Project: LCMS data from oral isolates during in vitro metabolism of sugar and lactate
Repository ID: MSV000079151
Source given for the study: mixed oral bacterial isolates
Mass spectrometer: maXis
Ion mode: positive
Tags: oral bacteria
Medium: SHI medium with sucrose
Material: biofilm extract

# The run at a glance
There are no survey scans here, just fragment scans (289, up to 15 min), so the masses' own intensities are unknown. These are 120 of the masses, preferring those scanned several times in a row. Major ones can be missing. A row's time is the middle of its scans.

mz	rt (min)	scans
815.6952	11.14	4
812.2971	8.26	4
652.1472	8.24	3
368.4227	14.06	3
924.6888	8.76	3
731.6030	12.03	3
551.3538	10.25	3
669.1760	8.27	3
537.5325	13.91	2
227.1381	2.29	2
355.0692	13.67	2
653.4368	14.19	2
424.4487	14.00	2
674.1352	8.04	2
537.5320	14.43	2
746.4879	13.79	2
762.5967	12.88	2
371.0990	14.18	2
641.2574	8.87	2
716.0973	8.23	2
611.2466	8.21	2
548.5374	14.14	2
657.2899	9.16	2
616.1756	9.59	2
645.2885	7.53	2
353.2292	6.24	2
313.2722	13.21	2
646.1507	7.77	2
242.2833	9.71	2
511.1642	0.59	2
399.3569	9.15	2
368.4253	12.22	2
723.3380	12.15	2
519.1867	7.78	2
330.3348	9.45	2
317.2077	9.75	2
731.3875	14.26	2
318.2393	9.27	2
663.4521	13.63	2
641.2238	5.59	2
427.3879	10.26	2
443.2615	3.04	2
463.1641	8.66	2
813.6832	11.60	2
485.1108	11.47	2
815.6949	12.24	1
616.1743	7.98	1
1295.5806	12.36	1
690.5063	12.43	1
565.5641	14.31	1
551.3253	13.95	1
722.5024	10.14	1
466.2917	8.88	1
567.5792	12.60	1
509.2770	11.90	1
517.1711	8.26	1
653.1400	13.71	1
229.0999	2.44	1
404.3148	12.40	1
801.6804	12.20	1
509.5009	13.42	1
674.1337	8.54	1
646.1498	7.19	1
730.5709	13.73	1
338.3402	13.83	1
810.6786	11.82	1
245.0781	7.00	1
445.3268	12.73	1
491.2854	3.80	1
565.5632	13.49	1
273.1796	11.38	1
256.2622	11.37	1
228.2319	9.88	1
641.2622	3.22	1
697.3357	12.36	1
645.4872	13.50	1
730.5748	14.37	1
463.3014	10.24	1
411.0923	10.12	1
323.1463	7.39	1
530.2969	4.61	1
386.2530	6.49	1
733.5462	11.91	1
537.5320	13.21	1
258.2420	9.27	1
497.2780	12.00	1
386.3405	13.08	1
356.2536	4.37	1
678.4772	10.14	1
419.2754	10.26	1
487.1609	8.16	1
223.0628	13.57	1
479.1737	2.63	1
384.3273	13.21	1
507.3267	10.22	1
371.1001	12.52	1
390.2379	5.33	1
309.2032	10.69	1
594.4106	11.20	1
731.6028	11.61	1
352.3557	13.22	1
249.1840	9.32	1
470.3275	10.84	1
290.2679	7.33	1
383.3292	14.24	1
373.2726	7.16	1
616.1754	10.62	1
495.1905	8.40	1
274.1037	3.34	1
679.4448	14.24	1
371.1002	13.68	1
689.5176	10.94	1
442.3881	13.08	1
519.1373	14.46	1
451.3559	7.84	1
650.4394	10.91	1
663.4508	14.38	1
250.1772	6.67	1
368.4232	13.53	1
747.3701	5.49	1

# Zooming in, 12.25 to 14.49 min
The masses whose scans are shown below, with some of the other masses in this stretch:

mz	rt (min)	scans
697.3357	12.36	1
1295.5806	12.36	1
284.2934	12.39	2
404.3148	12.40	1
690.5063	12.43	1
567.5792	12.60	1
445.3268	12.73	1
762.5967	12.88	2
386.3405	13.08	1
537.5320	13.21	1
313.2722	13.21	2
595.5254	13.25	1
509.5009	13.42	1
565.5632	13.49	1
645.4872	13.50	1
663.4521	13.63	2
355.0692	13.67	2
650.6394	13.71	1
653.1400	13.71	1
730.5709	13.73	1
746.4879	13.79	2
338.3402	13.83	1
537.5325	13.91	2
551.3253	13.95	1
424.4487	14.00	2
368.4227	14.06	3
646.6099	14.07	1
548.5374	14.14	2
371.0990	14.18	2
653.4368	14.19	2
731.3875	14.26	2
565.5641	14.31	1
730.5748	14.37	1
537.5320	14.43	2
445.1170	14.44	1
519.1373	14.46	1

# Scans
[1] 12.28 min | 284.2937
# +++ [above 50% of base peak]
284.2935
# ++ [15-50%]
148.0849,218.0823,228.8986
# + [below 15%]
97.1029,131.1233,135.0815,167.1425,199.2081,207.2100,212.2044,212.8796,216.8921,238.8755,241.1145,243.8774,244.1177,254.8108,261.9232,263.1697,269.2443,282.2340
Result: Best ion formula, uncertain: C18H38NO+. This scan alone may not settle the call. Much of the strong signal is not assigned to this ion.

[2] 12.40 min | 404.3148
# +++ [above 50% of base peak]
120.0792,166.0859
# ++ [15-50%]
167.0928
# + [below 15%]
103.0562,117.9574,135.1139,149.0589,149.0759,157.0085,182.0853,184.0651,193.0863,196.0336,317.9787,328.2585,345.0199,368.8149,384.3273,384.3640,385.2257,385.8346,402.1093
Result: [M+H]+ of C25H41NO3; probably Phe-C16:0, CCCCCCCCCCCCCCCC(=O)NC(Cc1ccccc1)C(=O)O or a near isomer. Confidence 0.75. Likely class: Carboxylic acids and derivatives.
Candidates for C25H41NO3 [M+H]+, with the chance of each: Phe-C16:0, CCCCCCCCCCCCCCCC(=O)NC(Cc1ccccc1)C(=O)O 43%; other 57%
Assigned peaks: 120.0792: C8H10N+; 149.0589: C9H9O2+; 166.0859: C9H12NO2+; 193.0863: C11H13O3+

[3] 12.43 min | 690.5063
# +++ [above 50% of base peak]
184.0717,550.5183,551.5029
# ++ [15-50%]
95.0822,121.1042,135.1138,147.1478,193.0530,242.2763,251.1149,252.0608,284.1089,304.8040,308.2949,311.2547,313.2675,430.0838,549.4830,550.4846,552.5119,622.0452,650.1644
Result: Best ion formula, uncertain: C37H73NO8P+.

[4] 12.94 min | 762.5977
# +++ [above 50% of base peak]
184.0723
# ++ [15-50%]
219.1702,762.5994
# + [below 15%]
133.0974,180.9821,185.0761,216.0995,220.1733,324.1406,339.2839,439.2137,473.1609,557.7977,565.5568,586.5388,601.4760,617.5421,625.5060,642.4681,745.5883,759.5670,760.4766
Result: Likely formula C42H84NO8P ([M+H]+, ion C42H85NO8P+). Confidence 0.75. Likely class: Glycerophospholipids.
Assigned peaks: 184.0723: C5H15NO4P+; 565.5568: C37H73O3+ (loss of C5H12NO5P); 586.5388: C35H72NO5+ (loss of C7H13O3P); 762.5994: C42H85NO8P+ (precursor)

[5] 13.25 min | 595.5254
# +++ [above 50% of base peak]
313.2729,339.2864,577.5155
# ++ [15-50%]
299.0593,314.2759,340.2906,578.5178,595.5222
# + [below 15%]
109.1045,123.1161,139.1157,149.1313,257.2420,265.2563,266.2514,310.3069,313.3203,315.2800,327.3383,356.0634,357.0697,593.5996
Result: Best ion formula, uncertain: C37H71O5+. This scan alone may not settle the call. Confidence 0.64.
Assigned peaks: 123.1161: C9H15+; 149.1313: C11H17+; 313.2729: C19H37O3+; 339.2864: C21H39O3+; 577.5155: C37H69O4+ (loss of H2O); 595.5222: C37H71O5+ (precursor)

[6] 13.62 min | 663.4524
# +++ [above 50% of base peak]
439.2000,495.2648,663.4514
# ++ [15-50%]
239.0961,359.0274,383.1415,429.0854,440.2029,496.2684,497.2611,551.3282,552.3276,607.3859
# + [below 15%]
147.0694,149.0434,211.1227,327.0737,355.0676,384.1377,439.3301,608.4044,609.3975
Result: Likely formula C42H63O4P ([M+H]+, ion C42H64O4P+). Confidence 0.78.
Candidates for C42H63O4P [M+H]+, with the chance of each: Tris(2,4-di-tert-butylphenyl)phosphate, CC(C)(C)c1ccc(OP(=O)(Oc2ccc(C(C)(C)C)cc2C(C)(C)C)Oc2ccc(C(C)(C)C)cc2C(C)(C)C)c(C(C)(C)C)c1 21%; other 79%
Assigned peaks: 327.0737: C18H16O4P+; 383.1415: C22H24O4P+; 439.2000: C26H32O4P+; 495.2648: C30H40O4P+ (loss of C12H24); 551.3282: C34H48O4P+ (loss of C8H16); 607.3859: C38H56O4P+ (loss of C4H8); 663.4514: C42H64O4P+ (precursor)

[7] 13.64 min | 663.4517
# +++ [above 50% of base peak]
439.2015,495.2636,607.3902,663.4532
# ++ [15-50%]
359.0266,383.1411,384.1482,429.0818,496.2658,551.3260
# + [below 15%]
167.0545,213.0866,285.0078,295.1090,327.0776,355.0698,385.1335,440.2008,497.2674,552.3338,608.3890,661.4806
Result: Likely formula C42H63O4P ([M+H]+, ion C42H64O4P+). Confidence 0.82.
Candidates for C42H63O4P [M+H]+, with the chance of each: Tris(2,4-di-tert-butylphenyl)phosphate, CC(C)(C)c1ccc(OP(=O)(Oc2ccc(C(C)(C)C)cc2C(C)(C)C)Oc2ccc(C(C)(C)C)cc2C(C)(C)C)c(C(C)(C)C)c1 41%; tris(2,6-ditert-butylphenyl) phosphate, CC(C)(C)c1cccc(C(C)(C)C)c1OP(=O)(Oc1c(C(C)(C)C)cccc1C(C)(C)C)Oc1c(C(C)(C)C)cccc1C(C)(C)C 5%; other 54%
Assigned peaks: 383.1411: C22H24O4P+; 439.2015: C26H32O4P+; 495.2636: C30H40O4P+ (loss of C12H24); 551.3260: C34H48O4P+ (loss of C8H16); 607.3902: C38H56O4P+ (loss of C4H8); 663.4532: C42H64O4P+ (precursor)

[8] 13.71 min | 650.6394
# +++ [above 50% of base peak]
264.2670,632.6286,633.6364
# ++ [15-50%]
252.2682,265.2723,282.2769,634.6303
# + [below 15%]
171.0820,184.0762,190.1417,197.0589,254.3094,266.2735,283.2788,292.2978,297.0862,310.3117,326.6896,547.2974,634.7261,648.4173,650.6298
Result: Losses from the precursor: H2O to 632.6286. Tentative formulas, best first: C42H84NO3+, score 0.73. The first would be C42H83NO3 as [M+H]+. If C42H84NO3+: assigned ions: 632.6286 C42H82NO2+, 310.3117 C20H40NO+, 292.2978 C20H38N+, 282.2769 C18H36NO+, 264.2670 C18H34N+, 252.2682 C17H34N+, 190.1417 C9H20NO3+. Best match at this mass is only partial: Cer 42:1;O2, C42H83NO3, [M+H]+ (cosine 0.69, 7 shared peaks).

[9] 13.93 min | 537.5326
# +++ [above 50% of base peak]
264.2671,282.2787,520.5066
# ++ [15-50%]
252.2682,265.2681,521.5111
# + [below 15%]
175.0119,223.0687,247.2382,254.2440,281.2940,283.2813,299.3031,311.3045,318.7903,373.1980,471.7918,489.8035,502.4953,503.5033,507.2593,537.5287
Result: Best ion formula, uncertain: C34H69N2O2+. Confidence 0.83.
Assigned peaks: 247.2382: C13H31N2O2+; 252.2682: C17H34N+; 264.2671: C18H34N+; 281.2940: C18H37N2+; 282.2787: C18H36NO+; 299.3031: C18H39N2O+; 311.3045: C19H39N2O+; 502.4953: C34H64NO+ (loss of H2O + NH3); 520.5066: C34H66NO2+ (loss of NH3); 537.5287: C34H69N2O2+ (precursor)

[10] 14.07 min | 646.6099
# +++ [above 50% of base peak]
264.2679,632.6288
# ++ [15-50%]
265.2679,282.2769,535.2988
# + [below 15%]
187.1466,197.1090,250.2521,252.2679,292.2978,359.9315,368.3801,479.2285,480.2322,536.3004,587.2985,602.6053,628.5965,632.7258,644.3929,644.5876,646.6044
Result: Probably Cer 42:3;O2, C42H79NO3, as [M+H]+. Confidence 0.75.
Assigned peaks: 187.1466: C14H19+; 250.2521: C17H32N+; 252.2679: C17H34N+; 264.2679: C18H34N+; 282.2769: C18H36NO+; 292.2978: C20H38N+; 628.5965: C42H78NO2+ (loss of H2O); 646.6044: C42H80NO3+ (precursor)

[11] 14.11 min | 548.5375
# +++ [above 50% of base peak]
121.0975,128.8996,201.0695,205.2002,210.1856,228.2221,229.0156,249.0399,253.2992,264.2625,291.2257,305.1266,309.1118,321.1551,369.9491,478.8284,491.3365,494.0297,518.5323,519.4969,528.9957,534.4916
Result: Best ion formula, uncertain: C36H70NO2+. This scan alone may not settle the call. Much of the strong signal is not assigned to this ion.

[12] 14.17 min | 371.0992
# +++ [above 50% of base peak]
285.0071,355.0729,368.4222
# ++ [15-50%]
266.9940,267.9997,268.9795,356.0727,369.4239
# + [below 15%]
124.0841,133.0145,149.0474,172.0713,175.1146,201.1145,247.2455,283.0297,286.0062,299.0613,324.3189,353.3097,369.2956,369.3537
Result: Reads as siloxane background ion. This scan alone may not settle the call. Confidence 0.79.

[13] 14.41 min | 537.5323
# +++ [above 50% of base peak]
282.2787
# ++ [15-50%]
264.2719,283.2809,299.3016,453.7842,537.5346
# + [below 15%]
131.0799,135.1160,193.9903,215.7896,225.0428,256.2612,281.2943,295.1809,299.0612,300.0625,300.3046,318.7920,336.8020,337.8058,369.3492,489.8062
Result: Best ion formula, uncertain: C34H69N2O2+. The call may need more than this one scan. Confidence 0.55.
Candidates for C34H68N2O2 [M+H]+, with the chance of each: N-[2-(hexadecanoylamino)ethyl]hexadecanamide, CCCCCCCCCCCCCCCC(=O)NCCNC(=O)CCCCCCCCCCCCCCC 32%; other 68%
Assigned peaks: 131.0799: C5H11N2O2+; 135.1160: C10H15+; 256.2612: C16H34NO+; 281.2943: C18H37N2+; 282.2787: C18H36NO+; 299.3016: C18H39N2O+; 369.3492: C22H45N2O2+ (loss of C12H24); 537.5346: C34H69N2O2+ (precursor)

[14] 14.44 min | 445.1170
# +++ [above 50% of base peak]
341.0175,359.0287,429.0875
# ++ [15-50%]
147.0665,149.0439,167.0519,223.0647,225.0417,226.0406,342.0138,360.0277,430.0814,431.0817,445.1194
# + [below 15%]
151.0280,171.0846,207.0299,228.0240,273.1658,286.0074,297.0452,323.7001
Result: Reads as siloxane background ion. This scan alone may not settle the call. Confidence 0.79.

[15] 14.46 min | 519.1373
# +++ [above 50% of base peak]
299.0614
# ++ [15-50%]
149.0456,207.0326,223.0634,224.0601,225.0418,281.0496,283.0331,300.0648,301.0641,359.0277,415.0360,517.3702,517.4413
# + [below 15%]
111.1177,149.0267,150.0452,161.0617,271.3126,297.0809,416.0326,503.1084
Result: Low-mass fragments fit 111.1177 C8H15+. No formula scored well. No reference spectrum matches.

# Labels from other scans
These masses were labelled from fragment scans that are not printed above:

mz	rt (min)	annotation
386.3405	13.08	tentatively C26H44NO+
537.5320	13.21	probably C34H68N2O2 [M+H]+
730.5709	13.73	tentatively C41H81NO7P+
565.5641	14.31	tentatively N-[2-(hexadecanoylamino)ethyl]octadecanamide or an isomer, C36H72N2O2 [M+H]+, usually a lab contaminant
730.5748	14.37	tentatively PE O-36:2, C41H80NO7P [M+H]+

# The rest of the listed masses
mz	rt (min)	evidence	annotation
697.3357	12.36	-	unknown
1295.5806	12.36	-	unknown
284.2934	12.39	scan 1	tentatively C18H38NO+ (the spectrum may be mixed)
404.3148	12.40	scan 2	likely Phe-C16:0 or an isomer, C25H41NO3 [M+H]+
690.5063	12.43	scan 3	tentatively C37H73NO8P+
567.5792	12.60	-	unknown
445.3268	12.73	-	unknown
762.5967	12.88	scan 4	probably C42H84NO8P [M+H]+
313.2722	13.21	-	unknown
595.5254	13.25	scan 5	tentatively C37H71O5+
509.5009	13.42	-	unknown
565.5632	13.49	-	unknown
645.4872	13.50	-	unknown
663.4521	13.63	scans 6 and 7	probably C42H63O4P [M+H]+
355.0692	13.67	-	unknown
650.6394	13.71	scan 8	unknown
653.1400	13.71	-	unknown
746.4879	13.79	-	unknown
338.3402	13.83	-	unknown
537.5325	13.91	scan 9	tentatively C34H69N2O2+
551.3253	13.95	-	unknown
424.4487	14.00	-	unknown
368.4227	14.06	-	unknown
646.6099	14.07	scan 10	likely Cer 42:3;O2, C42H79NO3 [M+H]+
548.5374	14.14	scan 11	tentatively C36H70NO2+ (the spectrum may be mixed)
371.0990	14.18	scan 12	probably a siloxane background ion
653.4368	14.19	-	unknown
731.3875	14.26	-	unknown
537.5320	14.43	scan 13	tentatively C34H69N2O2+
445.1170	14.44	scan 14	probably a siloxane background ion
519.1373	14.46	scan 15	unknown